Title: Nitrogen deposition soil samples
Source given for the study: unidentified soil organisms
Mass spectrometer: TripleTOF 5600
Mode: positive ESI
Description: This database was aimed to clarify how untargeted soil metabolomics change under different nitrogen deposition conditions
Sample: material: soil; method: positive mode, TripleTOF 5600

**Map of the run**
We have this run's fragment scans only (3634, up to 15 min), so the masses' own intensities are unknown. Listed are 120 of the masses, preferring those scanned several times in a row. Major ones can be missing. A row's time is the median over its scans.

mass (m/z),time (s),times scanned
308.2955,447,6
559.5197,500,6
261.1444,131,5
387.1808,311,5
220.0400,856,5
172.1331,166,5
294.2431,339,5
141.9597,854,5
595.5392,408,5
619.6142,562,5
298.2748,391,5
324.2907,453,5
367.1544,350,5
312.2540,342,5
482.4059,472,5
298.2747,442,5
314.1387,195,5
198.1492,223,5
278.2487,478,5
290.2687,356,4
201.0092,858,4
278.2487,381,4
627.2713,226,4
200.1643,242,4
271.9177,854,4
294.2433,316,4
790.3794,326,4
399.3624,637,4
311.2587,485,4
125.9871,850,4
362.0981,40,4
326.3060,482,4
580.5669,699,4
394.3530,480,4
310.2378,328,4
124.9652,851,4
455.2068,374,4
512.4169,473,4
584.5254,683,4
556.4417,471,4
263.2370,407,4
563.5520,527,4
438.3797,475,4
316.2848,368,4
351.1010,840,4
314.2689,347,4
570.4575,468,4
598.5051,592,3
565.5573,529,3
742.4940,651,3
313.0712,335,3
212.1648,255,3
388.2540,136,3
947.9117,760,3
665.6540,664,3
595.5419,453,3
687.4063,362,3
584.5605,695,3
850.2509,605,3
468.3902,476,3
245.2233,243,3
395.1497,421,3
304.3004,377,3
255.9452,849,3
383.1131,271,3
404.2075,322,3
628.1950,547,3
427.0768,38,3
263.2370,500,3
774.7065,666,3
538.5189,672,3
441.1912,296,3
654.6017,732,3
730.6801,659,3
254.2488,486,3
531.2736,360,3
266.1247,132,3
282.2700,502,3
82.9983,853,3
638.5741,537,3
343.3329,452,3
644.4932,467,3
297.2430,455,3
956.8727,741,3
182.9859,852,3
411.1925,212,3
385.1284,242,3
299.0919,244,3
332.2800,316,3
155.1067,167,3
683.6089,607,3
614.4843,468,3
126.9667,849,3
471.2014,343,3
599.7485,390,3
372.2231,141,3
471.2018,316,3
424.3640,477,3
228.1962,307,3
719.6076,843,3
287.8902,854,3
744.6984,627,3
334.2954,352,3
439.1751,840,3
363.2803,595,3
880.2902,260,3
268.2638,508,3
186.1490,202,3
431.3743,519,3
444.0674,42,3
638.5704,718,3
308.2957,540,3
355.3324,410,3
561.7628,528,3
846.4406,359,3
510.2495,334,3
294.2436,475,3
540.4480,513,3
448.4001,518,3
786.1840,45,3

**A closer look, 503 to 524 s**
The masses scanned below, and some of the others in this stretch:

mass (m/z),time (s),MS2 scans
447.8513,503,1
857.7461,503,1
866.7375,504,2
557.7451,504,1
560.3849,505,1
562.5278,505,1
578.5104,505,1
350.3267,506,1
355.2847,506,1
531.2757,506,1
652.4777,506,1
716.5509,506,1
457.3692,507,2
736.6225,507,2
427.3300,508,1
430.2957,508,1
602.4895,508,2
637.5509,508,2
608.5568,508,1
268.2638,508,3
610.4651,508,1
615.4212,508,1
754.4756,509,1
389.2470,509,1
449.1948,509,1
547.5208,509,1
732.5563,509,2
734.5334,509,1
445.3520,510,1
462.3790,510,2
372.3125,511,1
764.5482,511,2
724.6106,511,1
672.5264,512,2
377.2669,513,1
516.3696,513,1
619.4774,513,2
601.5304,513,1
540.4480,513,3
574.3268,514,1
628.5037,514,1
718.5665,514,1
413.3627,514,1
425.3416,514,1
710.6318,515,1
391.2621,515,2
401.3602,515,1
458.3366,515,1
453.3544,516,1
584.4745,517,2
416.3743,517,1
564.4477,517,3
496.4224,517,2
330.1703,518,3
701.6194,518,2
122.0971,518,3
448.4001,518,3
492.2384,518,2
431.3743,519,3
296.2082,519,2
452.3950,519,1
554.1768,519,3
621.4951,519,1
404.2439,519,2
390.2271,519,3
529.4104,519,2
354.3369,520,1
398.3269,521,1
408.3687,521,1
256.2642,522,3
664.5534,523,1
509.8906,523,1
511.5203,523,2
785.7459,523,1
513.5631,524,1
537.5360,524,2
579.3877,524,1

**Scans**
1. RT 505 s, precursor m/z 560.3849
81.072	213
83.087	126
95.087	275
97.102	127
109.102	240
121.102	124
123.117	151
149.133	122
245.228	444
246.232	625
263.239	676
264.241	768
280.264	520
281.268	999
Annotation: Fragments with one fitting formula: 149.133 C11H17+, 123.117 C9H15+, 121.102 C9H13+, 109.102 C8H13+, 97.102 C7H13+, 95.087 C7H11+, 83.087 C6H11+, 81.072 C6H9+.

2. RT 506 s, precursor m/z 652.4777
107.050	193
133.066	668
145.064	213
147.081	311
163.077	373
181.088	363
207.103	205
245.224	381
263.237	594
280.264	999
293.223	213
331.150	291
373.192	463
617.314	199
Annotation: Unknown.

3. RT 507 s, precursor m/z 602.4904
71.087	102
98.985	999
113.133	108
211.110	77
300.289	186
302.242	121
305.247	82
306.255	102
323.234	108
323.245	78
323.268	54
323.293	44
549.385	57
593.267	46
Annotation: Fragments with one fitting formula: 113.133 C8H17+, 71.087 C5H11+.

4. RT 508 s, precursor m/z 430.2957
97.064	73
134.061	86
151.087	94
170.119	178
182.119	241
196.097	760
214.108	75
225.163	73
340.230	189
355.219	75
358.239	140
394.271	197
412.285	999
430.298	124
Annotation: [M+H]+ of C26H39NO4; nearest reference CCC(C)c1c(O)c(C(=O)C2C3C(C)CC(C)CC3C=CC2C2(C)OC2C)c(O)n1C, or a close isomer.
Assigned peaks: 97.064: C6H9O+; 170.119: C9H16NO2+; 182.119: C10H16NO2+; 196.097: C10H14NO3+; 214.108: C10H16NO4+; 225.163: C17H21+; 340.230: C22H30NO2+ (loss of C4H10O2); 358.239: C22H32NO3+ (loss of C4H8O); 394.271: C26H36NO2+ (loss of 2 H2O); 412.285: C26H38NO3+ (loss of H2O); 430.298: precursor

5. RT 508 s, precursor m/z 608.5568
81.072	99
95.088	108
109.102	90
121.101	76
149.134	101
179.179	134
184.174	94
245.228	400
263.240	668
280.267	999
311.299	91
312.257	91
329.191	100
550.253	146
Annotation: Fragments with one fitting formula: 149.134 C11H17+, 109.102 C8H13+. Candidate ion formulas, none certain: C38H74NO4+ 0.31.

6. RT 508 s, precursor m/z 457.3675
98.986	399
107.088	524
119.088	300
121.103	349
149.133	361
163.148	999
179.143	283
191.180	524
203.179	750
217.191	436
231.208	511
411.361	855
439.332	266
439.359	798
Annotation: Ion formula C30H49O3+; adduct and structure open. Class: Prenol lipids.
Assigned peaks: 121.103: C9H13+; 149.133: C11H17+; 163.148: C12H19+; 179.143: C12H19O+; 191.180: C14H23+; 203.179: C15H23+; 411.361: C29H47O+ (loss of CH2O2); 439.359: C30H47O2+ (loss of H2O)

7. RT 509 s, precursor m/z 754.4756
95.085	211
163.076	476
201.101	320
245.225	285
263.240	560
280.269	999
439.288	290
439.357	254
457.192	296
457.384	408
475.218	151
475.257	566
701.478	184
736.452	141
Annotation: Not annotated.

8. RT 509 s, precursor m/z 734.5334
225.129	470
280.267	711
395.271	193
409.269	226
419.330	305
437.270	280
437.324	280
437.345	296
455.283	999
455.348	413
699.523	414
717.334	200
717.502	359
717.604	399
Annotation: No confident match or formula.

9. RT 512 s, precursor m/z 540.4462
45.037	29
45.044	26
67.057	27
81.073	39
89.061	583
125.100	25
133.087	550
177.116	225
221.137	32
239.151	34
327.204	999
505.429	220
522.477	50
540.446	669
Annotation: Ion formula C28H62NO8+; adduct and structure open. Class: Organooxygen compounds.
Assigned peaks: 327.204: C14H31O8+; 540.446: precursor

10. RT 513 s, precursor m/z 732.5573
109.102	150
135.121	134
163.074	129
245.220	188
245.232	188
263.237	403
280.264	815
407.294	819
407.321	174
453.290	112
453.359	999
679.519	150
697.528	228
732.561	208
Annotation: Best ion formula, uncertain: C40H79NO8P+.
Assigned peaks: 109.102: C8H13+; 163.074: C10H11O2+; 263.237: C18H31O+; 280.264: C18H34NO+; 407.294: C21H44O5P+; 453.359: C27H49O5+; 732.561: precursor
Candidates for C40H78NO8P [M+H]+, with the chance of each: CCCCCCC=CCCCCCCCC(=O)NCCOP(=O)(O)OCC(O)COC(=O)CCCCCCCCCCCCCCCCCC 38%; other 62%

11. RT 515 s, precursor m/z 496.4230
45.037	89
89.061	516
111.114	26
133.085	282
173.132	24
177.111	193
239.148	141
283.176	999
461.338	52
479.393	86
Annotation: C26H58NO7+; most likely C26H54O7 as [M+NH4]+. No structure assigned. Class: Organooxygen compounds.
Assigned peaks: 239.148: C10H23O6+; 283.176: C12H27O7+; 479.393: C26H55O7+ (loss of NH3)

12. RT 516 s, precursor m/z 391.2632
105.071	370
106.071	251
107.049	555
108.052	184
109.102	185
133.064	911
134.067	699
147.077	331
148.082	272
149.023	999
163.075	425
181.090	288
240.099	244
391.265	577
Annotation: Fragments with one fitting formula: 109.102 C8H13+, 105.071 C8H9+.

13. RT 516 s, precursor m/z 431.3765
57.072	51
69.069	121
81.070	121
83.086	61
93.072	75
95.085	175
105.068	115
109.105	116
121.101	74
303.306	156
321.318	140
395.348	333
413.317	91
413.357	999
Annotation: Best ion formula, uncertain: C25H51O5+. Another ion of the same compound would help confirm this.

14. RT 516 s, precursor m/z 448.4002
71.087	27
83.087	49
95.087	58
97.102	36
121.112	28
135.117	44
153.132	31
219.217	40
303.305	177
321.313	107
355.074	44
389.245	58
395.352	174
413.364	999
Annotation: Tentatively the lipid MG 22:0;O (C25H50O5, [M+NH4]+).
Assigned peaks: 83.087: C6H11+; 95.087: C7H11+; 135.117: C10H15+; 303.305: C22H39+; 321.313: C22H41O+; 395.352: C25H47O3+ (loss of 2 H2O + NH3); 413.364: C25H49O4+ (loss of H2O + NH3)

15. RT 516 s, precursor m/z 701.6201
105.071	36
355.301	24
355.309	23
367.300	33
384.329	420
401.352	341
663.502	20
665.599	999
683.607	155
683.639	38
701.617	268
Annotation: [M+H]+ of C44H80N2O4; a weak lead is CCCCCCC(O)CCCCCCCCCCC(=O)NCc1cccc(CNC(=O)CCCCCCCCCCC(O)CCCCCC)c1 or something close to it. Class: Fatty Acyls.
Assigned peaks: 384.329: C26H42NO+; 401.352: C26H45N2O+; 665.599: C44H77N2O2+ (loss of 2 H2O); 683.607: C44H79N2O3+ (loss of H2O); 701.617: precursor

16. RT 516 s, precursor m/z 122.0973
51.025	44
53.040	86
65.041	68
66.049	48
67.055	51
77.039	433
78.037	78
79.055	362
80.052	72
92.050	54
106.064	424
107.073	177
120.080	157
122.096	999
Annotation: Ion formula C8H12N+; adduct and structure open. Class: Pyridines and derivatives.
Assigned peaks: 53.040: C4H5+ (loss of C4H7N); 67.055: C5H7+ (loss of C3H5N); 77.039: C6H5+ (loss of C2H7N); 79.055: C6H7+ (loss of C2H5N); 92.050: C6H6N+ (loss of C2H6); 106.064: C7H8N+ (loss of CH4); 122.096: precursor

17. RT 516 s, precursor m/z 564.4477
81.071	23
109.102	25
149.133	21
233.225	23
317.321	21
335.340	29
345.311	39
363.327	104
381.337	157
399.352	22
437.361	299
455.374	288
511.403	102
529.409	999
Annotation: C30H62NO8+; most likely C30H58O8 as [M+NH4]+. No structure assigned. Class: Glycerolipids.
Assigned peaks: 437.361: C27H49O4+; 455.374: C27H51O5+; 511.403: C30H55O6+ (loss of 2 H2O + NH3); 529.409: C30H57O7+ (loss of H2O + NH3)
Candidates for C30H58O8 [M+NH4]+, with the chance of each: bis(2,3-dihydroxypropyl) tetracosanedioate, O=C(CCCCCCCCCCCCCCCCCCCCCCC(=O)OCC(O)CO)OCC(O)CO 49%; O=C(CCCCCCCCCCCCCCCCCCCCCCC(=O)OC(CO)CO)OC(CO)CO (in silico) 3%; other 48%

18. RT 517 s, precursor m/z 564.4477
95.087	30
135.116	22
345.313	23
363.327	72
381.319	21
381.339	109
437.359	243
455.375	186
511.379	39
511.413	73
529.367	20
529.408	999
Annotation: C30H62NO8+; most likely C30H58O8 as [M+NH4]+. No structure assigned. Class: Glycerolipids.
Assigned peaks: 437.359: C27H49O4+; 455.375: C27H51O5+; 529.408: C30H57O7+ (loss of H2O + NH3)
Candidates for C30H58O8 [M+NH4]+, with the chance of each: bis(2,3-dihydroxypropyl) tetracosanedioate, O=C(CCCCCCCCCCCCCCCCCCCCCCC(=O)OCC(O)CO)OCC(O)CO 49%; O=C(CCCCCCCCCCCCCCCCCCCCCCC(=O)OC(CO)CO)OC(CO)CO (in silico) 3%; other 48%

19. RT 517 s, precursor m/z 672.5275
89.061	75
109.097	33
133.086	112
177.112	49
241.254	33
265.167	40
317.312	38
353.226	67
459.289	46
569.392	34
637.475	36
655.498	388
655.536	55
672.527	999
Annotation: Best ion formula, uncertain: C34H74NO11+. The call may need more than this one scan.
Assigned peaks: 89.061: C4H9O2+; 133.086: C6H13O3+; 177.112: C8H17O4+; 241.254: C16H33O+; 655.498: C34H71O11+ (loss of NH3); 672.527: precursor
Candidates for C34H70O11 [M+NH4]+, with the chance of each: CCCCCCCCCCCCCCOCCOCCOCCOCCOCCOCCOCCOCCOCCOCCO 29%; CCCCCCCCCCCCOCCOCCOCCOCCOCCOCCOCCOCCOCCOCCOCC 6%; other 65%

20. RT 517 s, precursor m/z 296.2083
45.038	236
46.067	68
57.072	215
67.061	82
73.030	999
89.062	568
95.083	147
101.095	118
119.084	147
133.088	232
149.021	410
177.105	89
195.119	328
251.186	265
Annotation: Precursor loses CH3NO to 251.186.

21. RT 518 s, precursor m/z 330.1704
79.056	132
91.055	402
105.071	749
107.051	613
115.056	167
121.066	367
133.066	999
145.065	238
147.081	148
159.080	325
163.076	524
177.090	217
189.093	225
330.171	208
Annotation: Level 3: C19H20O4 | [M+NH4]+ | 2,2`-{Methylenebis[(4,1-phenylene)oxymethylene]}bis(oxirane) or isomer | c1cc(OCC2CO2)ccc1Cc1ccc(OCC2CO2)cc1.
Assigned peaks: 79.056: C6H7+; 91.055: C7H7+; 107.051: C7H7O+; 115.056: C9H7+; 121.066: C8H9O+; 133.066: C9H9O+; 145.065: C10H9O+; 147.081: C10H11O+; 159.080: C11H11O+; 163.076: C10H11O2+; 189.093: C12H13O2+; 330.171: precursor

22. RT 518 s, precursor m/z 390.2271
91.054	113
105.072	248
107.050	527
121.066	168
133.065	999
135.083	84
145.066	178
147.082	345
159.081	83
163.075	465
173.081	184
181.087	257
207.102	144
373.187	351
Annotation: Ion formula C22H32NO5+; adduct and structure open.
Assigned peaks: 91.054: C7H7+; 105.072: C8H9+; 107.050: C7H7O+; 121.066: C8H9O+; 133.065: C9H9O+; 145.066: C10H9O+; 147.082: C10H11O+; 159.081: C11H11O+; 163.075: C10H11O2+; 173.081: C8H13O4+; 181.087: C10H13O3+; 207.102: C12H15O3+

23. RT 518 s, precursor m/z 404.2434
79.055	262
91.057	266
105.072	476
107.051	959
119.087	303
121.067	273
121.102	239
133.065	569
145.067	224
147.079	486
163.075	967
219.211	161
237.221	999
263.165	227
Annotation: Ion formula C23H34NO5+; adduct and structure open.
Assigned peaks: 79.055: C6H7+; 119.087: C9H11+; 121.102: C9H13+; 133.065: C9H9O+; 163.075: C10H11O2+; 219.211: C16H27+; 237.221: C16H29O+; 263.165: C16H23O3+

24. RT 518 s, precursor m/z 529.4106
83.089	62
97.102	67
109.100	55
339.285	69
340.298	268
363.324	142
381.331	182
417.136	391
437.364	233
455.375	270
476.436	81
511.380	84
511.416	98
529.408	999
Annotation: Best ion formula, uncertain: C30H57O7+. This scan alone may not settle the call.

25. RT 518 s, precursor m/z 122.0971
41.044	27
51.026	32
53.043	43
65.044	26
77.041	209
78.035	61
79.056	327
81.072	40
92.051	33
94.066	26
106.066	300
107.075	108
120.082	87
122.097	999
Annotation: C8H12N+; most likely C8H11N as [M+H]+. No structure assigned. Class: Pyridines and derivatives.
Assigned peaks: 78.035: C5H4N+ (loss of C3H8); 79.056: C6H7+ (loss of C2H5N); 92.051: C6H6N+ (loss of C2H6); 94.066: C6H8N+ (loss of C2H4); 106.066: C7H8N+ (loss of CH4); 122.097: precursor
Candidates for C8H11N [M+H]+, with the chance of each: 2,4,6-Trimethylpyridine, Cc1cc(C)nc(C)c1 28%; 2,3,6-trimethylpyridine, Cc1ccc(C)c(C)n1 6%; 2,3,5-Trimethylpyridine, Cc1cnc(C)c(C)c1 4%; other 62%

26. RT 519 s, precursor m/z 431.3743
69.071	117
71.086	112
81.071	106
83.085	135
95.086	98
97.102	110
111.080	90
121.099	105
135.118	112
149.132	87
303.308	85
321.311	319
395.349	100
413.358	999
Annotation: Appears at about the same time as scan 14, and together they fit one molecule, C25H50O5, as [M+NH4]+ there and [M+H]+ here. So this ion is probably C25H51O5+.

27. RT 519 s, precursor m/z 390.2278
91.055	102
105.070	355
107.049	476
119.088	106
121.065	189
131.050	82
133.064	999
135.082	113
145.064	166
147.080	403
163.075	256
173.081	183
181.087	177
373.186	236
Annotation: Ion formula C22H32NO5+; adduct and structure open.
Assigned peaks: 91.055: C7H7+; 105.070: C8H9+; 107.049: C7H7O+; 121.065: C8H9O+; 131.050: C9H7O+; 133.064: C9H9O+; 135.082: C9H11O+; 145.064: C10H9O+; 147.080: C10H11O+; 163.075: C10H11O2+; 173.081: C8H13O4+; 181.087: C10H13O3+

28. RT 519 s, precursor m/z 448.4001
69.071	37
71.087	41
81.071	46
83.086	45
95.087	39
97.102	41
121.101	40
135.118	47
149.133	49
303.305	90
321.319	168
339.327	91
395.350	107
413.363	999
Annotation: Tentatively the lipid MG 22:0;O (C25H50O5, [M+NH4]+).
Assigned peaks: 71.087: C5H11+; 81.071: C6H9+; 83.086: C6H11+; 97.102: C7H13+; 121.101: C9H13+; 135.118: C10H15+; 149.133: C11H17+; 303.305: C22H39+; 321.319: C22H41O+; 339.327: C22H43O2+; 395.350: C25H47O3+ (loss of 2 H2O + NH3); 413.363: C25H49O4+ (loss of H2O + NH3)

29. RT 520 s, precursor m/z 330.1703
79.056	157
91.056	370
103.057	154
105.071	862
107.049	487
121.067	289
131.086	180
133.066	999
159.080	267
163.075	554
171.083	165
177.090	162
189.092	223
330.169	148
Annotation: [M+NH4]+ of C19H20O4; a weak lead is c1cc(OCC2CO2)ccc1Cc1ccc(OCC2CO2)cc1 or something close to it. Class: Benzene and substituted derivatives.
Assigned peaks: 79.056: C6H7+; 91.056: C7H7+; 105.071: C8H9+; 107.049: C7H7O+; 131.086: C10H11+; 133.066: C9H9O+; 159.080: C11H11O+; 163.075: C10H11O2+; 177.090: C11H13O2+; 189.092: C12H13O2+; 330.169: precursor
Candidates for C19H20O4 [M+NH4]+, with the chance of each: c1cc(OCC2CO2)ccc1Cc1ccc(OCC2CO2)cc1 30%; c1ccc(OCC2CO2)c(Cc2ccccc2OCC2CO2)c1 12%; c1ccc(OCC2CO2)c(Cc2ccc(OCC3CO3)cc2)c1 7%; other 51%

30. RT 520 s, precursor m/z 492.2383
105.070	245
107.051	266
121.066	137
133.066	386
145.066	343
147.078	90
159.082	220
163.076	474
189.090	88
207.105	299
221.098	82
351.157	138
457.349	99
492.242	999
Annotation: Ion formula C29H34NO6+; adduct and structure open.
Assigned peaks: 105.070: C8H9+; 121.066: C8H9O+; 133.066: C9H9O+; 145.066: C10H9O+; 159.082: C11H11O+; 163.076: C10H11O2+; 189.090: C12H13O2+; 221.098: C16H13O+; 351.157: C22H23O4+; 492.242: precursor

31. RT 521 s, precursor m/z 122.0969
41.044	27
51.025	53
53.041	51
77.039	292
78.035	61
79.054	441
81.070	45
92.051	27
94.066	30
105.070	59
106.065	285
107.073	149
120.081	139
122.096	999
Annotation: C8H12N+; most likely C8H11N as [M+H]+. No structure assigned. Class: Pyridines and derivatives.
Assigned peaks: 77.039: C6H5+ (loss of C2H7N); 78.035: C5H4N+ (loss of C3H8); 79.054: C6H7+ (loss of C2H5N); 81.070: C6H9+ (loss of C2H3N); 94.066: C6H8N+ (loss of C2H4); 105.070: C8H9+ (loss of NH3); 106.065: C7H8N+ (loss of CH4); 122.096: precursor
Candidates for C8H11N [M+H]+, with the chance of each: 2,4,6-Trimethylpyridine, Cc1cc(C)nc(C)c1 28%; 2,3,6-trimethylpyridine, Cc1ccc(C)c(C)n1 6%; 2,3,5-Trimethylpyridine, Cc1cnc(C)c(C)c1 4%; other 62%

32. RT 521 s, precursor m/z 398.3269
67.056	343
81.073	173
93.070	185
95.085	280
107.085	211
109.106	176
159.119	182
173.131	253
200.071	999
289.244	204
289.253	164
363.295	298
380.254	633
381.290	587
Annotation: Best ion formula, uncertain: C23H44NO4+.

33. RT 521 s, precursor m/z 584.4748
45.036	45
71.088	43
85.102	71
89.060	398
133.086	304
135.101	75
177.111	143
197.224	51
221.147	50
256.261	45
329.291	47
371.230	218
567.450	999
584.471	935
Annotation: [M+NH4]+ of C30H62O9; a weak lead is CCCCCCCCCCCCCCOCCOCCOCCOCCOCCOCCOCCOCCO or something close to it. Class: Organooxygen compounds.
Assigned peaks: 85.102: C6H13+; 89.060: C4H9O2+; 133.086: C6H13O3+; 135.101: C6H15O3+; 177.111: C8H17O4+; 371.230: C16H35O9+; 567.450: C30H63O9+ (loss of NH3); 584.471: precursor
Candidates for C30H62O9 [M+NH4]+, with the chance of each: CCCCCCCCCCCCCCOCCOCCOCCOCCOCCOCCOCCOCCO 39%; other 61%

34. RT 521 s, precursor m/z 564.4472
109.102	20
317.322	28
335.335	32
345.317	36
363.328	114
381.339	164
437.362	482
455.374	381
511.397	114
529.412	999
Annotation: C30H62NO8+; most likely C30H58O8 as [M+NH4]+. No structure assigned. Class: Glycerolipids.
Assigned peaks: 437.362: C27H49O4+; 455.374: C27H51O5+; 511.397: C30H55O6+ (loss of 2 H2O + NH3); 529.412: C30H57O7+ (loss of H2O + NH3)
Candidates for C30H58O8 [M+NH4]+, with the chance of each: bis(2,3-dihydroxypropyl) tetracosanedioate, O=C(CCCCCCCCCCCCCCCCCCCCCCC(=O)OCC(O)CO)OCC(O)CO 49%; O=C(CCCCCCCCCCCCCCCCCCCCCCC(=O)OC(CO)CO)OC(CO)CO (in silico) 3%; other 48%

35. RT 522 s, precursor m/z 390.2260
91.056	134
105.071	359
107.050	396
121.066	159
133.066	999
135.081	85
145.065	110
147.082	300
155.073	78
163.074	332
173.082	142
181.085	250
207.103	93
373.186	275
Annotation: Ion formula C22H32NO5+; adduct and structure open.
Assigned peaks: 105.071: C8H9+; 107.050: C7H7O+; 121.066: C8H9O+; 133.066: C9H9O+; 135.081: C9H11O+; 145.065: C10H9O+; 147.082: C10H11O+; 173.082: C8H13O4+; 181.085: C10H13O3+; 207.103: C12H15O3+

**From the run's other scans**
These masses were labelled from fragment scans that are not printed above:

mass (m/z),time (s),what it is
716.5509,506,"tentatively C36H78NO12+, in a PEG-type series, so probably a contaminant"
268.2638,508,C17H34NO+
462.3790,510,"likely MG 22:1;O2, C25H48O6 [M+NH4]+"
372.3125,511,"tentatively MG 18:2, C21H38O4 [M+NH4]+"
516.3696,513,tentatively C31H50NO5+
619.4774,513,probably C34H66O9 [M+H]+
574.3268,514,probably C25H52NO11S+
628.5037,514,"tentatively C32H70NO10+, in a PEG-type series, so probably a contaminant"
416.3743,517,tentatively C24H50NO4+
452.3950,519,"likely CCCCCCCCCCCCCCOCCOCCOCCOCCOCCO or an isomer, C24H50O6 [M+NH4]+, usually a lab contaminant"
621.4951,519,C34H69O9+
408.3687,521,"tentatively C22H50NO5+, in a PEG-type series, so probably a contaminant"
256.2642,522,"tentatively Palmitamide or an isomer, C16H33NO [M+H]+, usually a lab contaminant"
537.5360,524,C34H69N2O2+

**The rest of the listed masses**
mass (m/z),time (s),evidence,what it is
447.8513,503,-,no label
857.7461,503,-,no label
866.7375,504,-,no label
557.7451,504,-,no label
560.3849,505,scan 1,no label
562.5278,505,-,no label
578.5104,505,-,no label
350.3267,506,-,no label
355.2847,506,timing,probably [M+H]+ of the molecule that gives 372.3125 (tentatively MG 18:2)
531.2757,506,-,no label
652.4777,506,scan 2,no label
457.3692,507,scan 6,C30H49O3+
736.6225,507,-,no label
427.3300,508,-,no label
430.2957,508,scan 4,"tentatively CCC(C)c1c(O)c(C(=O)C2C3C(C)CC(C)CC3C=CC2C2(C)OC2C)c(O)n1C or an isomer, C26H39NO4 [M+H]+"
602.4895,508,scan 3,no label
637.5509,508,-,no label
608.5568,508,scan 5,no label
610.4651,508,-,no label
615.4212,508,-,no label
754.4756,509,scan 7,no label
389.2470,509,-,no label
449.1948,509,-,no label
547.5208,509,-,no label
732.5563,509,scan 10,tentatively C40H79NO8P+
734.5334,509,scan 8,no label
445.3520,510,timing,probably [M+H]+ of the molecule that gives 462.3790 (likely MG 22:1;O2)
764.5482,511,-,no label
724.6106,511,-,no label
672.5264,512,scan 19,"tentatively C34H74NO11+, in a PEG-type series, so probably a contaminant"
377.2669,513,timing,probably [M+Na]+ of the molecule that gives 372.3125 (tentatively MG 18:2)
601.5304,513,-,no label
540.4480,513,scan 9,"C28H62NO8+, in a PEG-type series, so probably a contaminant"
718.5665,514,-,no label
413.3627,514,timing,probably [M+H-H2O]+ of the molecule that gives 448.4001 (tentatively MG 22:0;O)
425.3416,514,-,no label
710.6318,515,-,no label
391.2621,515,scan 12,no label
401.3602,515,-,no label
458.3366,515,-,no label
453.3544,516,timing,probably [M+Na]+ of the molecule that gives 448.4001 (tentatively MG 22:0;O)
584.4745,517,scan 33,"tentatively CCCCCCCCCCCCCCOCCOCCOCCOCCOCCOCCOCCOCCO or an isomer, C30H62O9 [M+NH4]+, usually a lab contaminant"
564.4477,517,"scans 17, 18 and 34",probably C30H58O8 [M+NH4]+
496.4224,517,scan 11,"probably C26H54O7 [M+NH4]+, in a PEG-type series, so probably a contaminant"
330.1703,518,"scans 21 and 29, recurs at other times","tentatively 2,2`-{Methylenebis[(4,1-phenylene)oxymethylene]}bis(oxirane) or an isomer, C19H20O4 [M+NH4]+, usually a lab contaminant (perhaps background, or a peak's tail)"
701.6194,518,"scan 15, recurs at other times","tentatively CCCCCCC(O)CCCCCCCCCCC(=O)NCc1cccc(CNC(=O)CCCCCCCCCCC(O)CCCCCC)c1 or an isomer, C44H80N2O4 [M+H]+, usually a lab contaminant (perhaps background, or a peak's tail)"
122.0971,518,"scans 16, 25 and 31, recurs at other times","probably C8H11N [M+H]+ (perhaps background, or a peak's tail)"
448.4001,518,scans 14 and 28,"tentatively MG 22:0;O, C25H50O5 [M+NH4]+"
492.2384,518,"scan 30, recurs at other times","C29H34NO6+ (perhaps background, or a peak's tail)"
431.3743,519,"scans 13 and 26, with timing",probably [M+H]+ of the molecule that gives 448.4001 (tentatively MG 22:0;O)
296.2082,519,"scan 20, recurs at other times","no label (perhaps background, or a peak's tail)"
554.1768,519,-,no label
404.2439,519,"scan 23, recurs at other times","C23H34NO5+ (perhaps background, or a peak's tail)"
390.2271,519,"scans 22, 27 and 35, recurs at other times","C22H32NO5+ (perhaps background, or a peak's tail)"
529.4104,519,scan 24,tentatively C30H57O7+
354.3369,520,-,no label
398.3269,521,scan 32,tentatively C23H44NO4+
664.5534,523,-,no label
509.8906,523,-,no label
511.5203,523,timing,"probably [2M+H]+ of the molecule that gives 256.2642 (tentatively Palmitamide or an isomer), usually a lab contaminant"
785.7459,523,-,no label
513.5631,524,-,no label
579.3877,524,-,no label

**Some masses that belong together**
- At 510 s, 2 masses probably come from one molecule, likely MG 22:1;O2 (C25H48O6): 462.3790 [M+NH4]+ and 445.3520 [M+H]+.
- At 511 s, 3 masses probably come from one molecule, tentatively MG 18:2 (C21H38O4): 372.3125 [M+NH4]+, 355.2847 [M+H]+ and 377.2669 [M+Na]+.
- At 518 s, 4 masses probably come from one molecule, tentatively MG 22:0;O (C25H50O5): 448.4001 [M+NH4]+, 431.3743 [M+H]+, 453.3544 [M+Na]+ and 413.3627 [M+H-H2O]+.
- At 522 s, 2 masses probably come from one molecule, tentatively Palmitamide or an isomer (C16H33NO), usually a lab contaminant: 256.2642 [M+H]+ and 511.5203 [2M+H]+.